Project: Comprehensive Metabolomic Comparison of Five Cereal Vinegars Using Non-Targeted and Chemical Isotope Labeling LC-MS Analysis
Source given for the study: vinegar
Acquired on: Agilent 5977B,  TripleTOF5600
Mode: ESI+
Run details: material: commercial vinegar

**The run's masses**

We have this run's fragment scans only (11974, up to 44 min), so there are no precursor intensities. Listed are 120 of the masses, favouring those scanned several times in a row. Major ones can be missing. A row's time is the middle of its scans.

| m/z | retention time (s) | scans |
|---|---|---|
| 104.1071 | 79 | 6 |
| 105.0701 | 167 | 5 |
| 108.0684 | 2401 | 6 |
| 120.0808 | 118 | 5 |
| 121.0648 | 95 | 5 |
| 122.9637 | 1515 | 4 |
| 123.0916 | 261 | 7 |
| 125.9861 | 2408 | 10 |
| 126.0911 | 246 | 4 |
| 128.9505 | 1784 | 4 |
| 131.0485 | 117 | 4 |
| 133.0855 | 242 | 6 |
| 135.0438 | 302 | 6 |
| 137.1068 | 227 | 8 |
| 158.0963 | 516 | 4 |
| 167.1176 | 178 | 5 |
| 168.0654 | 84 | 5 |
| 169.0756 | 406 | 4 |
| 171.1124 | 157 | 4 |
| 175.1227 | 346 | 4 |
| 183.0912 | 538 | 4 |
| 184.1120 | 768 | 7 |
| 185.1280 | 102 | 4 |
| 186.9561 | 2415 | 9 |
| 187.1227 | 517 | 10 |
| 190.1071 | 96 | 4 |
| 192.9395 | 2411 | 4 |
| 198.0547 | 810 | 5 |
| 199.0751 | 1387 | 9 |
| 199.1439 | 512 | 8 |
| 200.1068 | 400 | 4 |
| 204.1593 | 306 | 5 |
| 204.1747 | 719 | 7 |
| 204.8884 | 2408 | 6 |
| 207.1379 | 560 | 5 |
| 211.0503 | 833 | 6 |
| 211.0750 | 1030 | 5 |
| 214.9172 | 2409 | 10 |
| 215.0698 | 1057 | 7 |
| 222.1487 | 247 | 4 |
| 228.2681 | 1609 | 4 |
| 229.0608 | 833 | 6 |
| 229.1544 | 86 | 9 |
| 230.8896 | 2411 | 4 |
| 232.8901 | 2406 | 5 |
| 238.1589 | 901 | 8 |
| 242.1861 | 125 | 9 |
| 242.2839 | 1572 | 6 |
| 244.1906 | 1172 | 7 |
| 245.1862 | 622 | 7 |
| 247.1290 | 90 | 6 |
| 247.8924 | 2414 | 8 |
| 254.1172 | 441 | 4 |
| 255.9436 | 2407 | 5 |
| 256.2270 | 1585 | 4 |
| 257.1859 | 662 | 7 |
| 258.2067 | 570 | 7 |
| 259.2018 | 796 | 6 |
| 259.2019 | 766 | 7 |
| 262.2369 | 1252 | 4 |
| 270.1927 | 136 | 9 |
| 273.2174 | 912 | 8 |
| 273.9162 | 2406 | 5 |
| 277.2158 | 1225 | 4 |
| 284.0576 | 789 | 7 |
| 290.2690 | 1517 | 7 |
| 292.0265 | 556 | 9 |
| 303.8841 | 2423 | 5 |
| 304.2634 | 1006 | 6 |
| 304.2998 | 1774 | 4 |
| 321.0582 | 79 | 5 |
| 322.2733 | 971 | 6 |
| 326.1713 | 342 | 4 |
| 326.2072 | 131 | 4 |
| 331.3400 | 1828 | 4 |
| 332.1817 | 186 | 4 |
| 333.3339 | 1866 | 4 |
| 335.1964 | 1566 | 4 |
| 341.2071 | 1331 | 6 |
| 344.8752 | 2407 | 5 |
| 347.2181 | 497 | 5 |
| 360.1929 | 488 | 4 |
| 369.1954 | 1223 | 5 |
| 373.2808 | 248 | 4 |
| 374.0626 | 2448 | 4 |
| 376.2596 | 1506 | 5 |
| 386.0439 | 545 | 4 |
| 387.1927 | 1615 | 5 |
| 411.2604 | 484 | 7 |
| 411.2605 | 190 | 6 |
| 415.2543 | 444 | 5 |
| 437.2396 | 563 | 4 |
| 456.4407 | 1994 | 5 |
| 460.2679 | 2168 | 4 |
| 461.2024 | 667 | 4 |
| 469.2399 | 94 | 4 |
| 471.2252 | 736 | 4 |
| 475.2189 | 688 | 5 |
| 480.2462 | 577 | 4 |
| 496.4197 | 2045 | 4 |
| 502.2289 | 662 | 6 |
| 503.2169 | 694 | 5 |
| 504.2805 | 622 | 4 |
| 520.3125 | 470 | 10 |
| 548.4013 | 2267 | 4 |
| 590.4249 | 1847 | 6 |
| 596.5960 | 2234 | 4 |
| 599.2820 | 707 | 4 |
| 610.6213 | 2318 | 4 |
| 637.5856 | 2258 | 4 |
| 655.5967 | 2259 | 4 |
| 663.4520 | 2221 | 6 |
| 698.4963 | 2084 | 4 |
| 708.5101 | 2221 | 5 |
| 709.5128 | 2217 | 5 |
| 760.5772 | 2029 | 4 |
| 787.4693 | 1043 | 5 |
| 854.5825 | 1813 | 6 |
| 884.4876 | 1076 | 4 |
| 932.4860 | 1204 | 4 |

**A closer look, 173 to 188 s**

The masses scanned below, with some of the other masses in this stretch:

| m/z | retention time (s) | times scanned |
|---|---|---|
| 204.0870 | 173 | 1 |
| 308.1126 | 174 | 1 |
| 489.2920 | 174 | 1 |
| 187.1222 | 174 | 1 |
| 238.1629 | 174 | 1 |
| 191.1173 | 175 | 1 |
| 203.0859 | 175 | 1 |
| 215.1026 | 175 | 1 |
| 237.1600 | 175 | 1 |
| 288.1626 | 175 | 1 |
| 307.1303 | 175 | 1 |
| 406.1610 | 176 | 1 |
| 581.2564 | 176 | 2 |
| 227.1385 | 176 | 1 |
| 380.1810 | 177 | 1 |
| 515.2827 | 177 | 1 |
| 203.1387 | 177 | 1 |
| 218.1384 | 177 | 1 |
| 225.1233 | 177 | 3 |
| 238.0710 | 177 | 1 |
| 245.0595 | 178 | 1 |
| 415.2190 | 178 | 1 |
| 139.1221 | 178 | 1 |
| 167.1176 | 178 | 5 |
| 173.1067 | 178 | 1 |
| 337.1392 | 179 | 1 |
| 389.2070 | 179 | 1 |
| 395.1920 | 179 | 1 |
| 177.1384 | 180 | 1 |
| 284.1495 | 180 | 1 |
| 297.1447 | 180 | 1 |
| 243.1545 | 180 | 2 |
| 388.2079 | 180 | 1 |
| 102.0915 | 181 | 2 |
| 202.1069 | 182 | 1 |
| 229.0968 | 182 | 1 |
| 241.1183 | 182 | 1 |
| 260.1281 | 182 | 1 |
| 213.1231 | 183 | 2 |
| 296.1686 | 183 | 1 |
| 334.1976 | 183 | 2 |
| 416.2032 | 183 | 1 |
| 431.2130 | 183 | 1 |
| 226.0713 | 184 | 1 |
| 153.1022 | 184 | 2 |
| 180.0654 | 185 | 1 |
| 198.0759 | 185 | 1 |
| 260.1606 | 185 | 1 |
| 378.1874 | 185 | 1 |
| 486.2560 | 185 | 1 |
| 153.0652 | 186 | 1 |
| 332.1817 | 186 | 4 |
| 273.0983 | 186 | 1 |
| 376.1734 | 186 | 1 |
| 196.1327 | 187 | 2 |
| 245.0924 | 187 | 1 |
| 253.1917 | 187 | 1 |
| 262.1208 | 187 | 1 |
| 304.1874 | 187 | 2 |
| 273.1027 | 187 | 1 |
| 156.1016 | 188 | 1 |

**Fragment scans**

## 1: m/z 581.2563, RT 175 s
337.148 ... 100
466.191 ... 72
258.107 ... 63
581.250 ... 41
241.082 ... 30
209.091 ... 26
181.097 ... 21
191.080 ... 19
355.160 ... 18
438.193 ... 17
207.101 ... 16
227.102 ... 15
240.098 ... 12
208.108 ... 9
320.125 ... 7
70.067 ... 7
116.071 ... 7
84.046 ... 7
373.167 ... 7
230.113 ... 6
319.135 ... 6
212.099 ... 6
Likely formula C25H36N6O10 ([M+H]+, ion C25H37N6O10+).
Peak assignments:
- 84.046 C4H6NO+
- 116.071 C5H10NO2+
- 181.097 C9H13N2O2+
- 207.101 C12H15O3+
- 208.108 C10H14N3O2+
- 209.091 C10H13N2O3+
- 230.113 C9H16N3O4+
- 240.098 C10H14N3O4+
- 320.125 C15H18N3O5+
- 438.193 C23H26N4O5+•

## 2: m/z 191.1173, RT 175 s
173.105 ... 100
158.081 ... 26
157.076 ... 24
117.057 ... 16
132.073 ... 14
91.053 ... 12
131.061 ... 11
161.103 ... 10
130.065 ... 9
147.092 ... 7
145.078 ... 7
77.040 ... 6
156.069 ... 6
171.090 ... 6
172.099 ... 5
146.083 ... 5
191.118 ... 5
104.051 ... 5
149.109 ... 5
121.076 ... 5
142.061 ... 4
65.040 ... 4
Composition C11H15N2O+; not identified further. Another ion of the same compound would help confirm this.

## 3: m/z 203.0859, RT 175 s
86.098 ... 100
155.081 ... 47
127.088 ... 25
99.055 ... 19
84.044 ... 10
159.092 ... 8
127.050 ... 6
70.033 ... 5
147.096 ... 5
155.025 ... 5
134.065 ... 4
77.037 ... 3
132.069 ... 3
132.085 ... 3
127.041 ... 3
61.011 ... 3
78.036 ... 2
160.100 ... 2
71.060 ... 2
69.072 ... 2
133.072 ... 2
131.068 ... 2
Ion formula probably C8H15N2O2S+. The call may need more than this one scan.

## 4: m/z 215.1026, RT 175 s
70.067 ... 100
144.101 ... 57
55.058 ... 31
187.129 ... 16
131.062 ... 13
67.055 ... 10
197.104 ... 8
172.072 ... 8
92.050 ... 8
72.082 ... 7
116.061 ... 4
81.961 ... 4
Ion formula probably C9H15N2O4+. The call may need more than this one scan. Some main peaks are unassigned, so the spectrum may be mixed.

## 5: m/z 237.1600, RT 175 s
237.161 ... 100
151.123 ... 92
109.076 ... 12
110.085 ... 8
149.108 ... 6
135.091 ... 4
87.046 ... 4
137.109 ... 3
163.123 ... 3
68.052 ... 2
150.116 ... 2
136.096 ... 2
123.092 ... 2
Ion formula probably C13H21N2O2+.
Peak assignments:
- 109.076 C6H9N2+
- 135.091 C8H11N2+
- 149.108 C9H13N2+
- 151.123 C9H15N2+
- 237.161 C13H21N2O2+ precursor

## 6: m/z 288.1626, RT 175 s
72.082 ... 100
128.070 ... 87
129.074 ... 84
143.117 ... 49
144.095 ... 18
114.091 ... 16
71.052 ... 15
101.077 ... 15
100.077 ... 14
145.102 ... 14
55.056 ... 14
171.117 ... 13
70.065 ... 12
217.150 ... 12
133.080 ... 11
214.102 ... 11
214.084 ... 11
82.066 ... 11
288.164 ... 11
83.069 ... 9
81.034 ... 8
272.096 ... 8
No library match. No formula scored well. Fragments with one fitting formula: 100.077 C5H10NO+, 82.066 C5H8N+, 81.034 C5H5O+, 70.065 C4H8N+.

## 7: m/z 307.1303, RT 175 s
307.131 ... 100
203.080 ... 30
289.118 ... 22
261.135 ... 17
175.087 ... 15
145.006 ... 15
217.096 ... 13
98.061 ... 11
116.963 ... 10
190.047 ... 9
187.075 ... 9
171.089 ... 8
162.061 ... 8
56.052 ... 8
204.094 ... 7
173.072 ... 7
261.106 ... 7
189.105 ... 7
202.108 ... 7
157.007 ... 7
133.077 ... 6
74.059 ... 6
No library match. No formula scored well.

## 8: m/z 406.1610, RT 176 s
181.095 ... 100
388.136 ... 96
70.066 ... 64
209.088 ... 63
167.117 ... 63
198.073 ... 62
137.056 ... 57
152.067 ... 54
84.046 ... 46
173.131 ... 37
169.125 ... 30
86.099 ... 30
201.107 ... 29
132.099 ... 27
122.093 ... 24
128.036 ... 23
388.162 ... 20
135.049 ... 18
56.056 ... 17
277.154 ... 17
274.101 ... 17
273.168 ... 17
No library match. No formula scored well. Fragments with one fitting formula: 70.066 C4H8N+.

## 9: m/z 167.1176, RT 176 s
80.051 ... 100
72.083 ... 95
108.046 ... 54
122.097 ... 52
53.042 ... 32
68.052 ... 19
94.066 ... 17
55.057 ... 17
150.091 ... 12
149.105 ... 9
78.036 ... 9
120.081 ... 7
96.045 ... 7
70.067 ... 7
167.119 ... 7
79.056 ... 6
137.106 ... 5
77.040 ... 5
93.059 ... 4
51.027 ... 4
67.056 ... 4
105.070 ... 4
Ion formula probably C9H15N2O+. Possibly formed in the source. Some main peaks are unassigned, so the spectrum may be mixed.

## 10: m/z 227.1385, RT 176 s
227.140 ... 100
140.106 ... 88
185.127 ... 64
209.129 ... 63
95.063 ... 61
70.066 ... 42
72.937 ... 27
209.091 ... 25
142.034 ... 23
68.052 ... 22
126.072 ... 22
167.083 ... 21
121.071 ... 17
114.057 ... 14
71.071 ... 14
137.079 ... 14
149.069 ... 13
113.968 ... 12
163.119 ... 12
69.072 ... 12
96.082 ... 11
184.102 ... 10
Likely formula C11H18N2O3 ([M+H]+, ion C11H19N2O3+).

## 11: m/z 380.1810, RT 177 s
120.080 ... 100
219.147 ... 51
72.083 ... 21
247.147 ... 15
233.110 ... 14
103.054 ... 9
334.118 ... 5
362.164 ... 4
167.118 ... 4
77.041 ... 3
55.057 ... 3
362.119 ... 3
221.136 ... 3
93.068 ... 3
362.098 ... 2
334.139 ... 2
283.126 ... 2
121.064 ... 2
Tentatively Val-Phe-Asp, CC(C)C(N)C(=O)NC(Cc1ccccc1)C(=O)NC(CC(=O)O)C(=O)O or a related isomer (C18H25N3O6, [M+H]+). Likely class: Polypeptides.
Peak assignments:
- 103.054 C8H7+
- 120.080 C8H10N+

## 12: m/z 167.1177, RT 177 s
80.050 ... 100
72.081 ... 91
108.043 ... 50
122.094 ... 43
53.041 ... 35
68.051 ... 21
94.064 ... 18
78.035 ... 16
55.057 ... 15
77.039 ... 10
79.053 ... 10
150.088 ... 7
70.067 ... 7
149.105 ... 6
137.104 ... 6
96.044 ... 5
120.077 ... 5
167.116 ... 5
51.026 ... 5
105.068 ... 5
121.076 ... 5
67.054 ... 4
Ion formula probably C9H15N2O+. Possibly formed in the source.
Peak assignments:
- 67.054 C5H7+
- 72.081 C4H10N+
- 77.039 C6H5+
- 78.035 C5H4N+
- 80.050 C5H6N+
- 94.064 C6H8N+
- 96.044 C5H6NO+
- 121.076 C7H9N2+

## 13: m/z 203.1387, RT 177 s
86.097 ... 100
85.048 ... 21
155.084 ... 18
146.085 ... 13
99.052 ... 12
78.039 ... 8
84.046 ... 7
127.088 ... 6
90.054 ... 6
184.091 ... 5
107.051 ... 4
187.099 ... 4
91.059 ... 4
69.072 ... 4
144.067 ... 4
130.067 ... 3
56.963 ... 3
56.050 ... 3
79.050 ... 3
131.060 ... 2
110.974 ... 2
Likely formula C9H18N2O3 ([M+H]+, ion C9H19N2O3+). Likely class: Carboxylic acids and derivatives.
Ranked candidates for C9H18N2O3 [M+H]+:
- Leu-ala, CC(C)CC(N)C(=O)NC(C)C(=O)O, p=0.13
- Ala-Ile, CCC(C)C(NC(=O)C(C)N)C(=O)O, p=0.05
- 2-[[(2S)-2-aminohexanoyl]amino]propanoic acid, CCCCC(N)C(=O)NC(C)C(=O)O, p=0.04
- CC(C)CNCC(=O)NC(C)C(=O)O (in silico), p=0.03
- none of these, p=0.75
Peak assignments:
- 86.097 C5H12N+
- 127.088 C6H11N2O+

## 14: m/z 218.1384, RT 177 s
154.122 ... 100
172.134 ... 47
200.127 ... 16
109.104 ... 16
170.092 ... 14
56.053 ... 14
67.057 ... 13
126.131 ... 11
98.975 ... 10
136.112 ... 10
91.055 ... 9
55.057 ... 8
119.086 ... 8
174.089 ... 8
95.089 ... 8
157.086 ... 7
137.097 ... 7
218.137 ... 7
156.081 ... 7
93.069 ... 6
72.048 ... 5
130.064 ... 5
Composition C10H20NO4+; not identified further.

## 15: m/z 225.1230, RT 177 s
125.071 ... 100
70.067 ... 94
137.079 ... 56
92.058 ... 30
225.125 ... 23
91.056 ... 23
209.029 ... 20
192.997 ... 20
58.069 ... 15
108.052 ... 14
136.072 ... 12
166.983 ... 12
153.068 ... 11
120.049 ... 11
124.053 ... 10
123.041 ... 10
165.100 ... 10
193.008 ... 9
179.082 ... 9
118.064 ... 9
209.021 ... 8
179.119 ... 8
Likely formula C11H16N2O3 ([M+H]+, ion C11H17N2O3+).

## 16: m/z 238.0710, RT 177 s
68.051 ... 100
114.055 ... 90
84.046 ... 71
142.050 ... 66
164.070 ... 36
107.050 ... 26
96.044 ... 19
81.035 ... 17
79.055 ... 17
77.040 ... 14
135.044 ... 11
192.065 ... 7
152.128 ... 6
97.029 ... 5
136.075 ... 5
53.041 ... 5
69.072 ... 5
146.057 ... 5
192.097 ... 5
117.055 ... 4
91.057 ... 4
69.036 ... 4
Composition C11H12NO5+; not identified further. Likely class: Carboxylic acids and derivatives.
Peak assignments:
- 77.040 C6H5+
- 79.055 C6H7+
- 96.044 C5H6NO+
- 97.029 C5H5O2+
- 107.050 C7H7O+
- 114.055 C5H8NO2+
- 117.055 C5H9O3+
- 135.044 C8H7O2+
- 136.075 C8H10NO+
- 142.050 C6H8NO3+
- 164.070 C9H10NO2+
- 192.065 C10H10NO3+

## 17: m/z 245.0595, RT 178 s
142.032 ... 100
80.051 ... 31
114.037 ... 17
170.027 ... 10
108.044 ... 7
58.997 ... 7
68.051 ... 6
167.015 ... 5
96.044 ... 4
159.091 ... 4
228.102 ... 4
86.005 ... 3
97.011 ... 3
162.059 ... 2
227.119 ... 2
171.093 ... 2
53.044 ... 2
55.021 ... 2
Likely formula C9H12N2O4S ([M+H]+, ion C9H13N2O4S+). Likely class: Carboxylic acids and derivatives.
Ranked candidates for C9H12N2O4S [M+H]+:
- O=C(O)CNC(=O)C1CSC2CCC(=O)N21 (in silico), p=0.10
- O=C(O)CNC(=O)C12CCC(=O)N1CCS2 (in silico), p=0.05
- none of these, p=0.85
Peak assignments:
- 68.051 C4H6N+
- 80.051 C5H6N+
- 96.044 C5H6NO+
- 108.044 C6H6NO+
- 114.037 C5H8NS+
- 142.032 C6H8NOS+
- 167.015 C8H7O2S+
- 170.027 C7H8NO2S+

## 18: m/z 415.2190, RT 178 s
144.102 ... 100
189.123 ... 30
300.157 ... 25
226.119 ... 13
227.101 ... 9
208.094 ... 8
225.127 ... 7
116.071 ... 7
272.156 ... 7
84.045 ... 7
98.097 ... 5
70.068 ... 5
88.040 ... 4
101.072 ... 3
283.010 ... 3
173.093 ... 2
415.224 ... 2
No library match. No formula scored well. Fragments with one fitting formula: 116.071 C5H10NO2+, 98.097 C6H12N+, 84.045 C4H6NO+.

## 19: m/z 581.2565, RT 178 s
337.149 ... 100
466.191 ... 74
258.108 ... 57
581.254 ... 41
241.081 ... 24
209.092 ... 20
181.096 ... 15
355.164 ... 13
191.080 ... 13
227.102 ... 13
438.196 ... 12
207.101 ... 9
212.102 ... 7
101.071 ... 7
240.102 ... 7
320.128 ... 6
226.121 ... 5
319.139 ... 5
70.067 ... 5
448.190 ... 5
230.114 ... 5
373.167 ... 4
Likely formula C25H36N6O10 ([M+H]+, ion C25H37N6O10+).
Peak assignments:
- 101.071 C4H9N2O+
- 207.101 C12H15O3+
- 209.092 C10H13N2O3+
- 230.114 C9H16N3O4+
- 240.102 C15H14NO2+
- 258.108 C10H16N3O5+
- 466.191 C20H28N5O8+
- 581.254 C25H37N6O10+ precursor

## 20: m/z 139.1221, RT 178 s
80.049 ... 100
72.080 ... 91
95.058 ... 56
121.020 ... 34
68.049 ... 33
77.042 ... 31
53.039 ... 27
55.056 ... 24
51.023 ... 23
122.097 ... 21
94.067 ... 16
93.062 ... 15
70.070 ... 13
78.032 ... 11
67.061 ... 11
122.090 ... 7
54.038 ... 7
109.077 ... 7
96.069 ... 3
Ion formula probably C8H15N2+. The call may need more than this one scan.
Peak assignments:
- 51.023 C4H3+
- 53.039 C4H5+
- 68.049 C4H6N+
- 72.080 C4H10N+
- 80.049 C5H6N+
- 122.097 C8H12N+

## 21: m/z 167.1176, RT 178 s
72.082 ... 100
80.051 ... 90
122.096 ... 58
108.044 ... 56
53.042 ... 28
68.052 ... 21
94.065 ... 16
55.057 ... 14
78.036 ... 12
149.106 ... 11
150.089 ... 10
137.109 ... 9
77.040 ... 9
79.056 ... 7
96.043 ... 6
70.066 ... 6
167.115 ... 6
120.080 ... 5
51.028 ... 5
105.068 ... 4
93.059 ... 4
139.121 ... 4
Ion formula probably C9H15N2O+. Possibly formed in the source.
Peak assignments:
- 80.051 C5H6N+
- 94.065 C6H8N+
- 108.044 C6H6NO+
- 120.080 C8H10N+
- 122.096 C8H12N+
- 137.109 C8H13N2+

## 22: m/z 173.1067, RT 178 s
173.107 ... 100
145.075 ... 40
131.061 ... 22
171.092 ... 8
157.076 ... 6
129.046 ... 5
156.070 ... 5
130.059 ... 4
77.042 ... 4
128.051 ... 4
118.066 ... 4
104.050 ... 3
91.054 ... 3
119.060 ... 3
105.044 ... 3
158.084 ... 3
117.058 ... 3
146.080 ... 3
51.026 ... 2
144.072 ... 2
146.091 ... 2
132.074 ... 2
Composition C11H13N2+; not identified further.

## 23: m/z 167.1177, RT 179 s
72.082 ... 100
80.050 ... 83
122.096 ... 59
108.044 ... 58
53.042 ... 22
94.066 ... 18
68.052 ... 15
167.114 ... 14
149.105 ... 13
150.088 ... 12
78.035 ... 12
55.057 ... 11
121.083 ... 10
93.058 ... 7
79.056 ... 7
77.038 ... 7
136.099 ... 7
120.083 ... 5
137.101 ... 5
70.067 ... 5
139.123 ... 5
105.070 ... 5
Ion formula probably C9H15N2O+. Possibly formed in the source.
Peak assignments:
- 77.038 C6H5+
- 78.035 C5H4N+
- 80.050 C5H6N+
- 94.066 C6H8N+
- 105.070 C8H9+
- 108.044 C6H6NO+
- 122.096 C8H12N+
- 139.123 C8H15N2+

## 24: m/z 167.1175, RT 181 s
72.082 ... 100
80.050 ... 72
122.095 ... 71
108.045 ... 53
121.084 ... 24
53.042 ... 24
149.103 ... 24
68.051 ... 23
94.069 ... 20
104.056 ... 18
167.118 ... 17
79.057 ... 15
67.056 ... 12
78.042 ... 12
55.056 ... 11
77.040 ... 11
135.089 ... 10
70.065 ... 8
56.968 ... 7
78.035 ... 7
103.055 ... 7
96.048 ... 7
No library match. No formula scored well. Neutral losses: C3H9N to 108.045. Fragments with one fitting formula: 108.045 C6H6NO+, 80.050 C5H6N+, 78.035 C5H4N+, 72.082 C4H10N+, 70.065 C4H8N+.

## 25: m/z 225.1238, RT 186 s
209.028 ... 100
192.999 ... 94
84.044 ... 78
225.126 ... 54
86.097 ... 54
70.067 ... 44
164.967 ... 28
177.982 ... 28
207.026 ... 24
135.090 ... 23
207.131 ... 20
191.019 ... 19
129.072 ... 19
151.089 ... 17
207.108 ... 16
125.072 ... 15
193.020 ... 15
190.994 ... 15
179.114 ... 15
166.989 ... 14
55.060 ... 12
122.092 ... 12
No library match. No formula scored well. Fragments with one fitting formula: 125.072 C6H9N2O+, 86.097 C5H12N+, 84.044 C4H6NO+.

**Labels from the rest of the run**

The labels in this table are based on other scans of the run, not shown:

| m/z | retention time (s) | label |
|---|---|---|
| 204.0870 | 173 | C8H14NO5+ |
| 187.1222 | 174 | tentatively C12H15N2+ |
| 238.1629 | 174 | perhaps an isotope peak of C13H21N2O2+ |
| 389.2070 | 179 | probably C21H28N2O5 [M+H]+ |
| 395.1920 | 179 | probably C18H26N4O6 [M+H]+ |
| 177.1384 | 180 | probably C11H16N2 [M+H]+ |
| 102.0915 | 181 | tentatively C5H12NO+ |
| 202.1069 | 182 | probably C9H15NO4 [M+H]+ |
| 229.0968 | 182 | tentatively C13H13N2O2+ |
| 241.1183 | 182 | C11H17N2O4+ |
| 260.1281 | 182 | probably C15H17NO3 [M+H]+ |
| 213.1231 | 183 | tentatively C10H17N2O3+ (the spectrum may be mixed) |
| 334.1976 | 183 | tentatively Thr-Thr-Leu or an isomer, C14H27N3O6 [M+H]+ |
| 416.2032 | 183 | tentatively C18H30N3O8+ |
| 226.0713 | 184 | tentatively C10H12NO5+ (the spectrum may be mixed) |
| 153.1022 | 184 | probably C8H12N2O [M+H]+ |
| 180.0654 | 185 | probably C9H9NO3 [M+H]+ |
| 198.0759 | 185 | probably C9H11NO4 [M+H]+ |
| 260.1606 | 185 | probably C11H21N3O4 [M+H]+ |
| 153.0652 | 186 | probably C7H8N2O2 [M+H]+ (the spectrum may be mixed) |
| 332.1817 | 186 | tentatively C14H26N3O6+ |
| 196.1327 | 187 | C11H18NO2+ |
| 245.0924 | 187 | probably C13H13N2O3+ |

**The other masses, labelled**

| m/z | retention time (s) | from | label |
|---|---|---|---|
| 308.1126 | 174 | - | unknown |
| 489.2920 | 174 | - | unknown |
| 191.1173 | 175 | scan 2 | probably C11H15N2O+ |
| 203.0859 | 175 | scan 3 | tentatively C8H15N2O2S+ |
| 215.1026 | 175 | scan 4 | tentatively C9H15N2O4+ (the spectrum may be mixed) |
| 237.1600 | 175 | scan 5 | tentatively C13H21N2O2+ |
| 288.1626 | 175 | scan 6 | unknown |
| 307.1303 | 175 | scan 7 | unknown |
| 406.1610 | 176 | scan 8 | unknown |
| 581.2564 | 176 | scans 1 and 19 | probably C25H36N6O10 [M+H]+ |
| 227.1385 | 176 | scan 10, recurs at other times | probably C11H18N2O3 [M+H]+ (perhaps background, or a peak's tail) |
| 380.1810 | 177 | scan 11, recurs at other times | tentatively Val-Phe-Asp or an isomer, C18H25N3O6 [M+H]+ (perhaps background, or a peak's tail) |
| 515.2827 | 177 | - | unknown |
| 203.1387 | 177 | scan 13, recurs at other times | probably C9H18N2O3 [M+H]+ (perhaps background, or a peak's tail) |
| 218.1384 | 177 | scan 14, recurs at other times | probably C10H20NO4+ (perhaps background, or a peak's tail) |
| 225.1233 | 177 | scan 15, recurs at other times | probably C11H16N2O3 [M+H]+ (perhaps background, or a peak's tail) |
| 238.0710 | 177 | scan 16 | C11H12NO5+ |
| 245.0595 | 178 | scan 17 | probably C9H12N2O4S [M+H]+ |
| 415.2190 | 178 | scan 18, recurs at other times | unknown (perhaps background, or a peak's tail) |
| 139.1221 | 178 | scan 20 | tentatively C8H15N2+ |
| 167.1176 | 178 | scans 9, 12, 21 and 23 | tentatively C9H15N2O+ (the spectrum may be mixed) |
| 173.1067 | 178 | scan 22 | probably C11H13N2+ |
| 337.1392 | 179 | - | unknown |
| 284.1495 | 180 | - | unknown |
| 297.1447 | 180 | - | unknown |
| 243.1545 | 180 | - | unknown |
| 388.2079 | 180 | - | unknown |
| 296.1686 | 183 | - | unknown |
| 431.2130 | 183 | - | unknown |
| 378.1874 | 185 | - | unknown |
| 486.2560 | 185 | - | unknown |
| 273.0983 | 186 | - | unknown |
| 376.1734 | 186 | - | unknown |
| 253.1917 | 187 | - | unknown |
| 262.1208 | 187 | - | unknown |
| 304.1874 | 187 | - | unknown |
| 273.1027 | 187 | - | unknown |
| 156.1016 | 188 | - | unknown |